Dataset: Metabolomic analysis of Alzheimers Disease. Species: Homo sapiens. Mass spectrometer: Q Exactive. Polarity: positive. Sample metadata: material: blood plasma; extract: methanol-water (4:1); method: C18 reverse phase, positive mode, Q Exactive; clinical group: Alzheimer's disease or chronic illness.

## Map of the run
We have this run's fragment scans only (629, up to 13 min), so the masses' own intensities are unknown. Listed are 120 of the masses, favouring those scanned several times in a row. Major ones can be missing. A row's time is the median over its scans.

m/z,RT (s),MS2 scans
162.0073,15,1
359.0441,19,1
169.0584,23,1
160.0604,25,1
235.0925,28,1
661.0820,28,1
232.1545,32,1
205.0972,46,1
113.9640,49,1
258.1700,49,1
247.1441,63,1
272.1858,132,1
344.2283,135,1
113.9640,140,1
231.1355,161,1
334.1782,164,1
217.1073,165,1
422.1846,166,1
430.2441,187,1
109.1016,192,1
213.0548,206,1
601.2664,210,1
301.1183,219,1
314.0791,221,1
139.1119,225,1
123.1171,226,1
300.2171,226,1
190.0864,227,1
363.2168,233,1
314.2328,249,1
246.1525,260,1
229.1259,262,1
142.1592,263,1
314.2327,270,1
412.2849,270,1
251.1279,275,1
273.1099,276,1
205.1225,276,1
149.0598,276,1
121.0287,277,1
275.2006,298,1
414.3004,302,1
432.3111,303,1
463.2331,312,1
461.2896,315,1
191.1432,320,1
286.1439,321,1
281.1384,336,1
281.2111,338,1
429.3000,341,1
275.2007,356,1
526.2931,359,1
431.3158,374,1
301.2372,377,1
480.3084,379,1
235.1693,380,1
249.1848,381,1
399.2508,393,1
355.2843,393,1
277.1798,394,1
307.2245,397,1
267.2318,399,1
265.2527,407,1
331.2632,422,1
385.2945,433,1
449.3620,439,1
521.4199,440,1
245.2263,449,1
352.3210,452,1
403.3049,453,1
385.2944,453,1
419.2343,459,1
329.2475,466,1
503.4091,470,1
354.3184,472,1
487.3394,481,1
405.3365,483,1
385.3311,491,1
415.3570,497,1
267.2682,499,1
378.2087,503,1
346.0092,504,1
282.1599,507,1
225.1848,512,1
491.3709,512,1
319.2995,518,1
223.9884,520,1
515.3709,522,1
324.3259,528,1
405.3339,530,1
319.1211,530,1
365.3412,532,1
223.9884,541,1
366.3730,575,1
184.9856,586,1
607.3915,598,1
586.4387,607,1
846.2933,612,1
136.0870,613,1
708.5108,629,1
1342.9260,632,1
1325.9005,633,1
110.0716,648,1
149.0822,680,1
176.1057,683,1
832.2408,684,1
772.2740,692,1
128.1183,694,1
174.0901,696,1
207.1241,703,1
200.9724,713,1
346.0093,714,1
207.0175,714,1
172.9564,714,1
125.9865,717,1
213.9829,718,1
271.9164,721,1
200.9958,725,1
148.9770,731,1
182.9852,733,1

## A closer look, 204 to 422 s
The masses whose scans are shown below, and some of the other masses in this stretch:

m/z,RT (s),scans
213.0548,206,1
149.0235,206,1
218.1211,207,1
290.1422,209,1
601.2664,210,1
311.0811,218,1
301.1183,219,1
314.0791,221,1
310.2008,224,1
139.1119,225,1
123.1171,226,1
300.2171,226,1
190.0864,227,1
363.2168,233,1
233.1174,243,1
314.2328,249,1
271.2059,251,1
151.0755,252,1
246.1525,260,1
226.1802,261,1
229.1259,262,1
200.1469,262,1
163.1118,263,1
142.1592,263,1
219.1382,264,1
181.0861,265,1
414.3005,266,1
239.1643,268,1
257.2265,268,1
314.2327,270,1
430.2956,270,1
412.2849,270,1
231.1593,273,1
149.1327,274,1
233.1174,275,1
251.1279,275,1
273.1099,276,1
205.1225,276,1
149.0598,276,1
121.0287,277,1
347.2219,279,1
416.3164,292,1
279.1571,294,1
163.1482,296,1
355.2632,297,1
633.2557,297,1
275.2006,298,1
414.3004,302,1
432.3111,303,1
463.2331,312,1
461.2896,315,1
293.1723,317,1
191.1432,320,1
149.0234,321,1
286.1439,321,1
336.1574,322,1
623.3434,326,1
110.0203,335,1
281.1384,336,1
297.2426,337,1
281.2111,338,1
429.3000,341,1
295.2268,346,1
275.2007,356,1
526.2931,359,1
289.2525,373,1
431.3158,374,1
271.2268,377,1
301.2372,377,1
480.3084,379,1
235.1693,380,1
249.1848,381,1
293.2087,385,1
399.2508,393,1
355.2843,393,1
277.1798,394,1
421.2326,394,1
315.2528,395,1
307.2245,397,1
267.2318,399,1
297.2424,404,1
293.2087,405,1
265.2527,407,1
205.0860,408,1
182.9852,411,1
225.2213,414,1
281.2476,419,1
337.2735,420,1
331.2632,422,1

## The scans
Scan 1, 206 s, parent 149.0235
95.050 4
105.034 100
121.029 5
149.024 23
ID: Composition C8H5O3+; not identified further.
Assigned peaks:
- 105.034 = C7H5O+ loss of CO2
- 121.029 = C7H5O2+ loss of CO
- 149.024 = precursor

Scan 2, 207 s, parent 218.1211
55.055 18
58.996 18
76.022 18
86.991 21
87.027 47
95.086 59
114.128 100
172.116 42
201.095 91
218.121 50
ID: C10H20NO2S+; most likely C10H19NO2S as [M+H]+. No structure assigned. Class: Carboxylic acids and derivatives.
Structure candidates for C10H19NO2S [M+H]+, most likely first:
- 2-hexyl-1,3-thiazolidine-4-carboxylic acid, CCCCCCC1NC(C(=O)O)CS1, p=0.38
- something else, p=0.62
Assigned peaks:
- 55.055 = C4H7+
- 58.996 = C2H3S+
- 76.022 = C2H6NS+
- 86.991 = C3H3OS+
- 87.027 = C4H7S+
- 95.086 = C7H11+
- 114.128 = C7H16N+
- 172.116 = C9H18NS+ loss of CH2O2
- 201.095 = C10H17O2S+ loss of NH3
- 218.121 = precursor

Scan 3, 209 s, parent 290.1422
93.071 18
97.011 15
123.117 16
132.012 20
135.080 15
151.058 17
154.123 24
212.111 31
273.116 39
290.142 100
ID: C13H24NO4S+; most likely C13H23NO4S as [M+H]+. No structure assigned.
Structure candidates for C13H23NO4S [M+H]+, most likely first:
- COC(=O)CCCCCCCC1NC(C(=O)O)CS1 (in silico), p=0.19
- something else, p=0.81
Assigned peaks:
- 93.071 = C7H9+
- 97.011 = C5H5S+
- 123.117 = C9H15+
- 132.012 = C4H6NO2S+
- 135.080 = C9H11O+
- 151.058 = C9H11S+
- 154.123 = C9H16NO+
- 212.111 = C11H18NOS+ loss of C2H6O3
- 273.116 = C13H21O4S+ loss of NH3
- 290.142 = precursor

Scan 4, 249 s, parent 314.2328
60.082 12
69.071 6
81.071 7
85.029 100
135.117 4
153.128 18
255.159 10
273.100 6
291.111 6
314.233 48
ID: Lipid: CAR 10:1 (C17H31NO4, [M+H]+).
Assigned peaks:
- 60.082 = C3H10N+
- 69.071 = C5H9+
- 81.071 = C6H9+
- 85.029 = C4H5O2+
- 135.117 = C10H15+
- 153.128 = C10H17O+
- 314.233 = precursor

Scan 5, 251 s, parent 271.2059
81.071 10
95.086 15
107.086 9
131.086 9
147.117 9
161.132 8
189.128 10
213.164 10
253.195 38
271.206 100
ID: Composition C19H27O+; not identified further. Class: Steroids and steroid derivatives.
Assigned peaks:
- 81.071 = C6H9+
- 95.086 = C7H11+
- 107.086 = C8H11+
- 131.086 = C10H11+
- 147.117 = C11H15+
- 161.132 = C12H17+
- 189.128 = C13H17O+ loss of C6H10
- 213.164 = C16H21+ loss of C3H6O
- 253.195 = C19H25+ loss of H2O
- 271.206 = precursor

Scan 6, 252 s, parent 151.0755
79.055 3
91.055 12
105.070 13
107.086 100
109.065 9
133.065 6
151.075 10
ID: C9H11O2+; most likely C9H10O2 as [M+H]+. No structure assigned. Class: Benzene and substituted derivatives.
Structure candidates for C9H10O2 [M+H]+, most likely first:
- 3,4-Dimethylbenzoic acid, Cc1ccc(C(=O)O)cc1C, p=0.23
- Hydrocinnamic acid, O=C(O)CCc1ccccc1, p=0.09
- 3,5-dimethylbenzoic acid, Cc1cc(C)cc(C(=O)O)c1, p=0.08
- 2,3-dimethylbenzoic acid, Cc1cccc(C(=O)O)c1C, p=0.07
- 2,4-dimethylbenzoic acid, Cc1ccc(C(=O)O)c(C)c1, p=0.05
- something else, p=0.48
Assigned peaks:
- 91.055 = C7H7+ loss of C2H4O2
- 105.070 = C8H9+ loss of CH2O2
- 107.086 = C8H11+ loss of CO2
- 109.065 = C7H9O+ loss of C2H2O
- 133.065 = C9H9O+ loss of H2O
- 151.075 = precursor

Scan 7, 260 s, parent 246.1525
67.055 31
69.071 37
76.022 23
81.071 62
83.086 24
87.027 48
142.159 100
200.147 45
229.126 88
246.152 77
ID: Likely 2-octyl-1,3-thiazolidine-4-carboxylic acid, CCCCCCCCC1NC(C(=O)O)CS1 (C12H23NO2S, [M+H]+). Class: Carboxylic acids and derivatives.
Structure candidates for C12H23NO2S [M+H]+, most likely first:
- 2-octyl-1,3-thiazolidine-4-carboxylic acid, CCCCCCCCC1NC(C(=O)O)CS1, p=0.70
- something else, p=0.30
Assigned peaks:
- 67.055 = C5H7+
- 69.071 = C5H9+
- 76.022 = C2H6NS+
- 81.071 = C6H9+
- 83.086 = C6H11+
- 87.027 = C4H7S+
- 142.159 = C9H20N+
- 200.147 = C11H22NS+ loss of CH2O2
- 229.126 = C12H21O2S+ loss of NH3
- 246.152 = precursor

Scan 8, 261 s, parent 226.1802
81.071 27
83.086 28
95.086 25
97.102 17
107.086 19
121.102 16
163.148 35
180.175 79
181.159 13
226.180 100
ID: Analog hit: FA 13:1;O2 | [M+H-H2O]+ | delta -0.9840 | +HN -O. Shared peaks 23, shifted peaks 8. Ion formula C13H24NO2+. Likely change: O replaced by NH (such as acid to amide). Treat the relationship as a lead only.
Assigned peaks:
- 81.071 = C6H9+
- 83.086 = C6H11+
- 95.086 = C7H11+
- 97.102 = C7H13+
- 107.086 = C8H11+
- 121.102 = C9H13+
- 163.148 = C12H19+ loss of CH5NO2
- 180.175 = C12H22N+ loss of CH2O2
- 181.159 = C12H21O+ loss of CH3NO
- 226.180 = precursor

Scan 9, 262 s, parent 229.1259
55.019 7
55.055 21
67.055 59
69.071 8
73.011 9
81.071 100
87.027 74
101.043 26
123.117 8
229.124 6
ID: Comes out with scan 7, and the two masses fit one molecule, C12H23NO2S, as [M+H]+ there and [M+H-NH3]+ here. The ion is then C12H21O2S+.
Assigned peaks:
- 55.019 = C3H3O+
- 55.055 = C4H7+
- 67.055 = C5H7+
- 69.071 = C5H9+
- 73.011 = C3H5S+
- 81.071 = C6H9+
- 87.027 = C4H7S+
- 101.043 = C5H9S+
- 123.117 = C9H15+
- 229.124 = precursor

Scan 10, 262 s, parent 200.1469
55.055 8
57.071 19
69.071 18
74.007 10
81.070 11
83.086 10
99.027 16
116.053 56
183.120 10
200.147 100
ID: Composition C11H22NS+; not identified further.
Assigned peaks:
- 55.055 = C4H7+
- 57.071 = C4H9+
- 69.071 = C5H9+
- 74.007 = C2H4NS+
- 81.070 = C6H9+
- 83.086 = C6H11+
- 99.027 = C5H7S+
- 116.053 = C5H10NS+ loss of C6H12
- 183.120 = C11H19S+ loss of NH3
- 200.147 = precursor

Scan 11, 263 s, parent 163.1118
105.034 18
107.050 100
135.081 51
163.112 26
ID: Composition C11H15O+; not identified further. May be an in-source fragment.
Assigned peaks:
- 105.034 = C7H5O+ loss of C4H10
- 107.050 = C7H7O+ loss of C4H8
- 135.081 = C9H11O+ loss of C2H4
- 163.112 = precursor

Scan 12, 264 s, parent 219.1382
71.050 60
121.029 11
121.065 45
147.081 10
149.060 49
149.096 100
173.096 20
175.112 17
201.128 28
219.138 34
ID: Composition C14H19O2+; not identified further.
Assigned peaks:
- 71.050 = C4H7O+
- 121.029 = C7H5O2+ loss of C7H14
- 121.065 = C8H9O+ loss of C6H10O
- 147.081 = C10H11O+ loss of C4H8O
- 149.060 = C9H9O2+ loss of C5H10
- 149.096 = C10H13O+ loss of C4H6O
- 173.096 = C12H13O+ loss of C2H6O
- 175.112 = C12H15O+ loss of C2H4O
- 201.128 = C14H17O+ loss of H2O
- 219.138 = precursor

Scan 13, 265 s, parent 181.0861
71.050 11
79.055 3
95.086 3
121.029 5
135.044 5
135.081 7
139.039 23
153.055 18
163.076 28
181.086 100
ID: C10H13O3+; most likely C10H12O3 as [M+H]+. No structure assigned.
Structure candidates for C10H12O3 [M+H]+, most likely first:
- 1-(2,4-Dihydroxyphenyl)-1-butanone, CCCC(=O)c1ccc(O)cc1O, p=0.07
- 4-hydroxy-6-[(E)-pent-1-enyl]pyran-2-one, CCCC=Cc1cc(O)cc(=O)o1, p=0.05
- something else, p=0.88
Assigned peaks:
- 71.050 = C4H7O+
- 79.055 = C6H7+
- 95.086 = C7H11+ loss of C3H2O3
- 121.029 = C7H5O2+ loss of C3H8O
- 135.044 = C8H7O2+ loss of C2H6O
- 135.081 = C9H11O+ loss of CH2O2
- 139.039 = C7H7O3+ loss of C3H6
- 153.055 = C8H9O3+ loss of C2H4
- 163.076 = C10H11O2+ loss of H2O
- 181.086 = precursor

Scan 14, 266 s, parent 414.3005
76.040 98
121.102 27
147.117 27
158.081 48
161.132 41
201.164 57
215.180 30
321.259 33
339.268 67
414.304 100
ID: [M+H-2H2O]+ of Glycoursodeoxycholic acid (C26H43NO5); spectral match. CC(CCC(=O)NCC(=O)O)C1CCC2C3C(O)CC4CC(O)CCC4(C)C3CCC12C. Compound class: Lipids and lipid-like molecules / Steroids and steroid derivatives.
Assigned peaks:
- 76.040 = C2H6NO2+
- 121.102 = C9H13+
- 147.117 = C11H15+
- 158.081 = C7H12NO3+
- 161.132 = C12H17+
- 201.164 = C15H21+
- 215.180 = C16H23+
- 321.259 = C24H33+ loss of C2H7NO3
- 339.268 = C24H35O+ loss of C2H5NO2
- 414.304 = precursor

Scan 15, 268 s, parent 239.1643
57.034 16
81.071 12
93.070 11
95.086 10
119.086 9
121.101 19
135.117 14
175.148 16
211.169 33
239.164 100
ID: Composition C14H23O3+; not identified further.
Assigned peaks:
- 57.034 = C3H5O+
- 81.071 = C6H9+
- 93.070 = C7H9+
- 95.086 = C7H11+
- 119.086 = C9H11+
- 121.101 = C9H13+
- 135.117 = C10H15+
- 175.148 = C13H19+ loss of CH2O2 + H2O
- 211.169 = C13H23O2+ loss of CO
- 239.164 = precursor

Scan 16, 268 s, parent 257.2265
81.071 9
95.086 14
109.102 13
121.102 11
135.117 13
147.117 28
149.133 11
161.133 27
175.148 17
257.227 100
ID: Composition C19H29+; not identified further.
Structure candidates, most likely first:
- Androstane-3,17-diol, CC12CCC3C(CCC4CC(O)CCC43C)C1CCC2O as [M+H-2H2O]+, p=0.11
- CC12CCCC1C1CC=C3CC(O)CCC3(C)C1CC2 as [M+H-H2O]+, p=0.09
- CC12CCCC=C1CCC1C2CCC2(C)C(O)CCC12 as [M+H-H2O]+, p=0.09
- something else, p=0.71
Assigned peaks:
- 81.071 = C6H9+
- 95.086 = C7H11+
- 109.102 = C8H13+
- 121.102 = C9H13+
- 135.117 = C10H15+
- 147.117 = C11H15+
- 149.133 = C11H17+
- 161.133 = C12H17+ loss of C7H12
- 175.148 = C13H19+ loss of C6H10
- 257.227 = precursor

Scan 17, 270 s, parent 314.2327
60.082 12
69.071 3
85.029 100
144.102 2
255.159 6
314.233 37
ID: acylcarnitine; CAR 10:1; C17H31NO4; [M+H]+.
Assigned peaks:
- 60.082 = C3H10N+
- 85.029 = C4H5O2+
- 255.159 = C14H23O4+ loss of C3H9N
- 314.233 = precursor

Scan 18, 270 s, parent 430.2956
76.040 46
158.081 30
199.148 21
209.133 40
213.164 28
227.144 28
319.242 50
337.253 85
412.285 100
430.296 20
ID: Level 2: glycocholic acid | C26H43NO6 | [M+H-2H2O]+ | C12CC(O)CCC1(C)C1CC(O)C3(C)C(C(C)CCC(O)=NCC(=O)O)CCC3C1C(O)C2.
Assigned peaks:
- 76.040 = C2H6NO2+
- 158.081 = C7H12NO3+
- 199.148 = C15H19+
- 209.133 = C16H17+
- 213.164 = C16H21+
- 227.144 = C16H19O+
- 319.242 = C24H31+
- 337.253 = C24H33O+ loss of C2H7NO3
- 412.285 = C26H38NO3+ loss of H2O
- 430.296 = precursor

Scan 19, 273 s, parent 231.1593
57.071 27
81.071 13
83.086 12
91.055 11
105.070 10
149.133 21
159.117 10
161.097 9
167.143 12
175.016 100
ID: Composition C12H23O4+; not identified further. Class: Fatty Acyls.
Assigned peaks:
- 57.071 = C4H9+
- 81.071 = C6H9+
- 83.086 = C6H11+
- 91.055 = C7H7+
- 105.070 = C8H9+
- 149.133 = C11H17+
- 159.117 = C12H15+
- 161.097 = C11H13O+
- 167.143 = C11H19O+ loss of CH2O2 + H2O

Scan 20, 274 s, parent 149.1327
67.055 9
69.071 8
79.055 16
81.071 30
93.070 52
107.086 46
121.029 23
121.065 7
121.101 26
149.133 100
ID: Composition C11H17+; not identified further. May be an in-source fragment.
Assigned peaks:
- 67.055 = C5H7+ loss of C6H10
- 69.071 = C5H9+ loss of C6H8
- 79.055 = C6H7+ loss of C5H10
- 81.071 = C6H9+ loss of C5H8
- 93.070 = C7H9+ loss of C4H8
- 107.086 = C8H11+ loss of C3H6
- 121.101 = C9H13+ loss of C2H4
- 149.133 = precursor

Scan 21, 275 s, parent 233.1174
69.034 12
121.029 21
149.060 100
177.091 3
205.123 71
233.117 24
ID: Composition C14H17O3+; not identified further. Class: Organooxygen compounds.
Assigned peaks:
- 69.034 = C4H5O+
- 121.029 = C7H5O2+
- 149.060 = C9H9O2+ loss of C5H8O
- 205.123 = C13H17O2+ loss of CO
- 233.117 = precursor

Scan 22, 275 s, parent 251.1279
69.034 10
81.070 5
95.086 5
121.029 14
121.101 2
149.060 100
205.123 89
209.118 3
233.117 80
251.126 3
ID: C14H19O4+; most likely C14H18O4 as [M+H]+. No structure assigned. Class: Organooxygen compounds.
Structure candidates for C14H18O4 [M+H]+, most likely first:
- 5-(4-ethoxyphenyl)-3-methyl-5-oxopentanoic acid, CCOc1ccc(C(=O)CC(C)CC(=O)O)cc1, p=0.22
- 6-(4-ethoxyphenyl)-6-oxohexanoic acid, CCOc1ccc(C(=O)CCCCC(=O)O)cc1, p=0.17
- something else, p=0.61
Assigned peaks:
- 69.034 = C4H5O+
- 81.070 = C6H9+
- 95.086 = C7H11+
- 121.029 = C7H5O2+
- 149.060 = C9H9O2+
- 205.123 = C13H17O2+ loss of CH2O2
- 233.117 = C14H17O3+ loss of H2O
- 251.126 = precursor

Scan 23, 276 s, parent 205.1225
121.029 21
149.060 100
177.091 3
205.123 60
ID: Composition C13H17O2+; not identified further. Class: Organooxygen compounds. May be an in-source fragment.
Assigned peaks:
- 121.029 = C7H5O2+ loss of C6H12
- 149.060 = C9H9O2+ loss of C4H8
- 205.123 = precursor

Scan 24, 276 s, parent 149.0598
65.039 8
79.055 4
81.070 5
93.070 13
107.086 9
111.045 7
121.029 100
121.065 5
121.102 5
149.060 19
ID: Composition C9H9O2+; not identified further.
Assigned peaks:
- 65.039 = C5H5+ loss of C4H4O2
- 79.055 = C6H7+ loss of C3H2O2
- 93.070 = C7H9+ loss of C2O2
- 111.045 = C6H7O2+ loss of C3H2
- 121.029 = C7H5O2+ loss of C2H4
- 121.065 = C8H9O+ loss of CO
- 149.060 = precursor

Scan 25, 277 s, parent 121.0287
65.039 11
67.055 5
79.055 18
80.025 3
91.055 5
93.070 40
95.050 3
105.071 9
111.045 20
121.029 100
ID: Composition C7H5O2+; not identified further.

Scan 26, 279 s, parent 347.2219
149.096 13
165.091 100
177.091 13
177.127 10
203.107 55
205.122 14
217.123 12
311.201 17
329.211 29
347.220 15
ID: Composition C21H31O4+; not identified further.
Assigned peaks:
- 149.096 = C10H13O+
- 165.091 = C10H13O2+
- 177.091 = C11H13O2+
- 177.127 = C12H17O+
- 203.107 = C13H15O2+
- 205.122 = C13H17O2+
- 217.123 = C14H17O2+
- 311.201 = C21H27O2+ loss of 2 H2O
- 329.211 = C21H29O3+ loss of H2O
- 347.220 = precursor

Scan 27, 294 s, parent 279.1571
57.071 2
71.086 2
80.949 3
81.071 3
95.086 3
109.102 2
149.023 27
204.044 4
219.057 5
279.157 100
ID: Best ion formula, uncertain: C14H24NaO4+. A better scan would help confirm this.

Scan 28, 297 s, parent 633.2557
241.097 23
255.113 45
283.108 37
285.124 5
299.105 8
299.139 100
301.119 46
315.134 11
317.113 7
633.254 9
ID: Best ion formula, uncertain: C33H37N4O9+. The call may need more than this one scan.

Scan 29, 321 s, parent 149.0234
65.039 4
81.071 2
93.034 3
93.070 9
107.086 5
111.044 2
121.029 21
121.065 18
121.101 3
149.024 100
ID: Composition C8H5O3+; not identified further. May be an in-source fragment.

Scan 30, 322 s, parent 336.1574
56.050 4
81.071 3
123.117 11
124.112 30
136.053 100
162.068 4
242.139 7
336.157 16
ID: Best ion formula, uncertain: C15H27ClNO5+.
Structure candidates for C15H26ClNO5 [M+H]+, most likely first:
- CC1(C)CC(OC(=O)CCC(=O)O)CC(C)(C)N1OCCCl (in silico), p=0.15
- something else, p=0.85
Assigned peaks:
- 123.117 = C9H15+
- 124.112 = C8H14N+
- 136.053 = C5H11ClNO+
- 242.139 = C12H20NO4+ loss of C3H7ClO
- 336.157 = precursor

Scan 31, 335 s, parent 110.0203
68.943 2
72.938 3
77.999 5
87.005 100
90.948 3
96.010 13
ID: Likely inorganic or metal-containing ion.

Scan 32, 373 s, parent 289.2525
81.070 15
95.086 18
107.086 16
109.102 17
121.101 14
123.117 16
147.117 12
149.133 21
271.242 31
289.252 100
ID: Composition C20H33O+; not identified further. Class: Prenol lipids.
Assigned peaks:
- 81.070 = C6H9+
- 95.086 = C7H11+
- 107.086 = C8H11+
- 109.102 = C8H13+
- 121.101 = C9H13+
- 123.117 = C9H15+
- 147.117 = C11H15+
- 149.133 = C11H17+
- 289.252 = precursor

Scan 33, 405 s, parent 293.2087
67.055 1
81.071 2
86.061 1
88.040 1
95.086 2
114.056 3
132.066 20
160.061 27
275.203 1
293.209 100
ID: Best ion formula, uncertain: C16H30NaO3+. This ion alone may not settle the call.

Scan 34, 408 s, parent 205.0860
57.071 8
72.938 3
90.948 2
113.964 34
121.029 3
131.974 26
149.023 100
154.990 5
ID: Likely Monobutyl phthalate, CCCCOC(=O)c1ccccc1C(=O)O (C12H14O4, [M+H-H2O]+). Class: Benzene and substituted derivatives.
Structure candidates for C12H14O4 [M+H-H2O]+, most likely first:
- Monobutyl phthalate, CCCCOC(=O)c1ccccc1C(=O)O, p=0.74
- something else, p=0.26
Assigned peaks:
- 57.071 = C4H9+
- 149.023 = C8H5O3+ loss of C4H8

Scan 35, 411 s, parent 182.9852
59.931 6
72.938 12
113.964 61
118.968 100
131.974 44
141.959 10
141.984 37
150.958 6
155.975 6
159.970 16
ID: Likely inorganic or metal-containing ion.

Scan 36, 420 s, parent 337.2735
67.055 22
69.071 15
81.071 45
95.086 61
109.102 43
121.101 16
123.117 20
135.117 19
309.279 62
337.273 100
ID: Composition C21H37O3+; not identified further.
Assigned peaks:
- 67.055 = C5H7+
- 69.071 = C5H9+
- 81.071 = C6H9+
- 95.086 = C7H11+
- 109.102 = C8H13+
- 121.101 = C9H13+
- 123.117 = C9H15+
- 135.117 = C10H15+
- 337.273 = precursor

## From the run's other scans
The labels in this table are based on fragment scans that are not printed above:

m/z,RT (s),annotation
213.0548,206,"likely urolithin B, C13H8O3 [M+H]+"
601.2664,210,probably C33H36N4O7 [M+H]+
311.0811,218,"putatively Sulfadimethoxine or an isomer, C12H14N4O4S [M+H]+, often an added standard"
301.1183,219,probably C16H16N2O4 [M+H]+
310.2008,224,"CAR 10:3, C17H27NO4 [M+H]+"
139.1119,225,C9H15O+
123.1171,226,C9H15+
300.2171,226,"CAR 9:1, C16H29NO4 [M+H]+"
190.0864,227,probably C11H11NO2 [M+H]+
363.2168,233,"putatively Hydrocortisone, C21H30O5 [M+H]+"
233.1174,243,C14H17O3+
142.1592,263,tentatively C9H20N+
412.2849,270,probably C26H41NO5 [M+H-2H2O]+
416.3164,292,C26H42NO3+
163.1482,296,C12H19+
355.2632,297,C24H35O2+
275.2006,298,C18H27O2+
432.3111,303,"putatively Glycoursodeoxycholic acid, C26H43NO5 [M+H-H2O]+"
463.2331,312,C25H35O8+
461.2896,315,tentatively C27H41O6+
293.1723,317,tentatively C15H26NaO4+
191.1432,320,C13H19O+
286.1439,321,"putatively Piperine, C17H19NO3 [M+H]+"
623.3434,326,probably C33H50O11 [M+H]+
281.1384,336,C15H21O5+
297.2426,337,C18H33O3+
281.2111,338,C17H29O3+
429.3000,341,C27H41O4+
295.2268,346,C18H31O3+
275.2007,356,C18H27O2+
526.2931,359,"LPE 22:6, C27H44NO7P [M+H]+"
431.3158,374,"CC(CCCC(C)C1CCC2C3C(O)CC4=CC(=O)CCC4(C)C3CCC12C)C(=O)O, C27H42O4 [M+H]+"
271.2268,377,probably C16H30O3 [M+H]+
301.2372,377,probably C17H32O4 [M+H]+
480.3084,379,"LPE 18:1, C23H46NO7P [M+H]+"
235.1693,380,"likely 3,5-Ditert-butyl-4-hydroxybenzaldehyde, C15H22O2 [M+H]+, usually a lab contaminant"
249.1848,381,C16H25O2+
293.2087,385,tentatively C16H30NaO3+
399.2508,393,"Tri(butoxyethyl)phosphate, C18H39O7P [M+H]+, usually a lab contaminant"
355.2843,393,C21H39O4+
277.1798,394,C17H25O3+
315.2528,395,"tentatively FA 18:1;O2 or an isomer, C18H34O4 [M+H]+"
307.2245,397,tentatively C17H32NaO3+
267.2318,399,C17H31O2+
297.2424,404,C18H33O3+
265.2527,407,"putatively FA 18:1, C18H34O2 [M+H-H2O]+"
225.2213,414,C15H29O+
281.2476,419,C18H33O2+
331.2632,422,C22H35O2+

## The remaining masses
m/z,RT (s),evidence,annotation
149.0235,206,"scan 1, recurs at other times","C8H5O3+ (perhaps background, or a peak's tail)"
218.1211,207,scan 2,probably C10H19NO2S [M+H]+
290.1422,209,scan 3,probably C13H23NO4S [M+H]+
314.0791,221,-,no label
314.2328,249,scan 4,"CAR 10:1, C17H31NO4 [M+H]+"
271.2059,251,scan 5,C19H27O+
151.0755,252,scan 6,probably C9H10O2 [M+H]+
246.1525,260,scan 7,"likely 2-octyl-1,3-thiazolidine-4-carboxylic acid, C12H23NO2S [M+H]+"
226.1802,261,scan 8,C13H24NO2+
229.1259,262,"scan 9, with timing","probably [M+H-NH3]+ of the molecule that gives 246.1525 (likely 2-octyl-1,3-thiazolidine-4-carboxylic acid)"
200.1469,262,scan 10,C11H22NS+
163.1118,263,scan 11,C11H15O+
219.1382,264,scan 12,C14H19O2+
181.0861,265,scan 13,probably C10H12O3 [M+H]+
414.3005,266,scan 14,"putatively Glycoursodeoxycholic acid, C26H43NO5 [M+H-2H2O]+"
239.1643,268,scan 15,C14H23O3+
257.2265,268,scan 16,C19H29+
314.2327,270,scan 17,"CAR 10:1, C17H31NO4 [M+H]+"
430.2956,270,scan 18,"putatively glycocholic acid, C26H43NO6 [M+H-2H2O]+"
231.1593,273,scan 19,C12H23O4+
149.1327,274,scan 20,C11H17+
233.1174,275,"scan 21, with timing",probably [M+H-H2O]+ of the molecule that gives 251.1279 (C14H18O4)
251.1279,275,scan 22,probably C14H18O4 [M+H]+
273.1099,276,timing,probably [M+Na]+ of the molecule that gives 251.1279 (C14H18O4)
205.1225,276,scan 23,C13H17O2+
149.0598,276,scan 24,C9H9O2+
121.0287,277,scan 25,probably C7H5O2+
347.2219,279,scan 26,C21H31O4+
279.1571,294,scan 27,tentatively C14H24NaO4+
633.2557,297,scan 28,tentatively C33H37N4O9+
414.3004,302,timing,probably [M+H-2H2O]+ of the molecule that gives 432.3111 (putatively Glycoursodeoxycholic acid)
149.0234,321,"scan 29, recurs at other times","probably C8H5O3+ (perhaps background, or a peak's tail)"
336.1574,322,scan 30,tentatively C15H27ClNO5+
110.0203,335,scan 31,probably an inorganic or metal-containing ion
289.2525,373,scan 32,C20H33O+
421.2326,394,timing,"probably [M+Na]+ of the molecule that gives 399.2508 (Tri(butoxyethyl)phosphate), usually a lab contaminant"
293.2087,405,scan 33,tentatively C16H30NaO3+
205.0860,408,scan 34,"likely Monobutyl phthalate, C12H14O4 [M+H-H2O]+, usually a lab contaminant"
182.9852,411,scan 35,probably an inorganic or metal-containing ion
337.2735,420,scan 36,C21H37O3+

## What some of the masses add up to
- At 260 s, 2 masses probably come from one molecule, likely 2-octyl-1,3-thiazolidine-4-carboxylic acid (C12H23NO2S): 246.1525 [M+H]+ and 229.1259 [M+H-NH3]+.
- At 275 s, 3 masses probably come from one molecule, C14H18O4: 251.1279 [M+H]+, 273.1099 [M+Na]+ and 233.1174 [M+H-H2O]+.
- At 303 s, 2 masses probably come from one molecule, putatively Glycoursodeoxycholic acid (C26H43NO5): 432.3111 [M+H-H2O]+ and 414.3004 [M+H-2H2O]+.
- At 393 s, 2 masses probably come from one molecule, Tri(butoxyethyl)phosphate (C18H39O7P), usually a lab contaminant: 399.2508 [M+H]+ and 421.2326 [M+Na]+.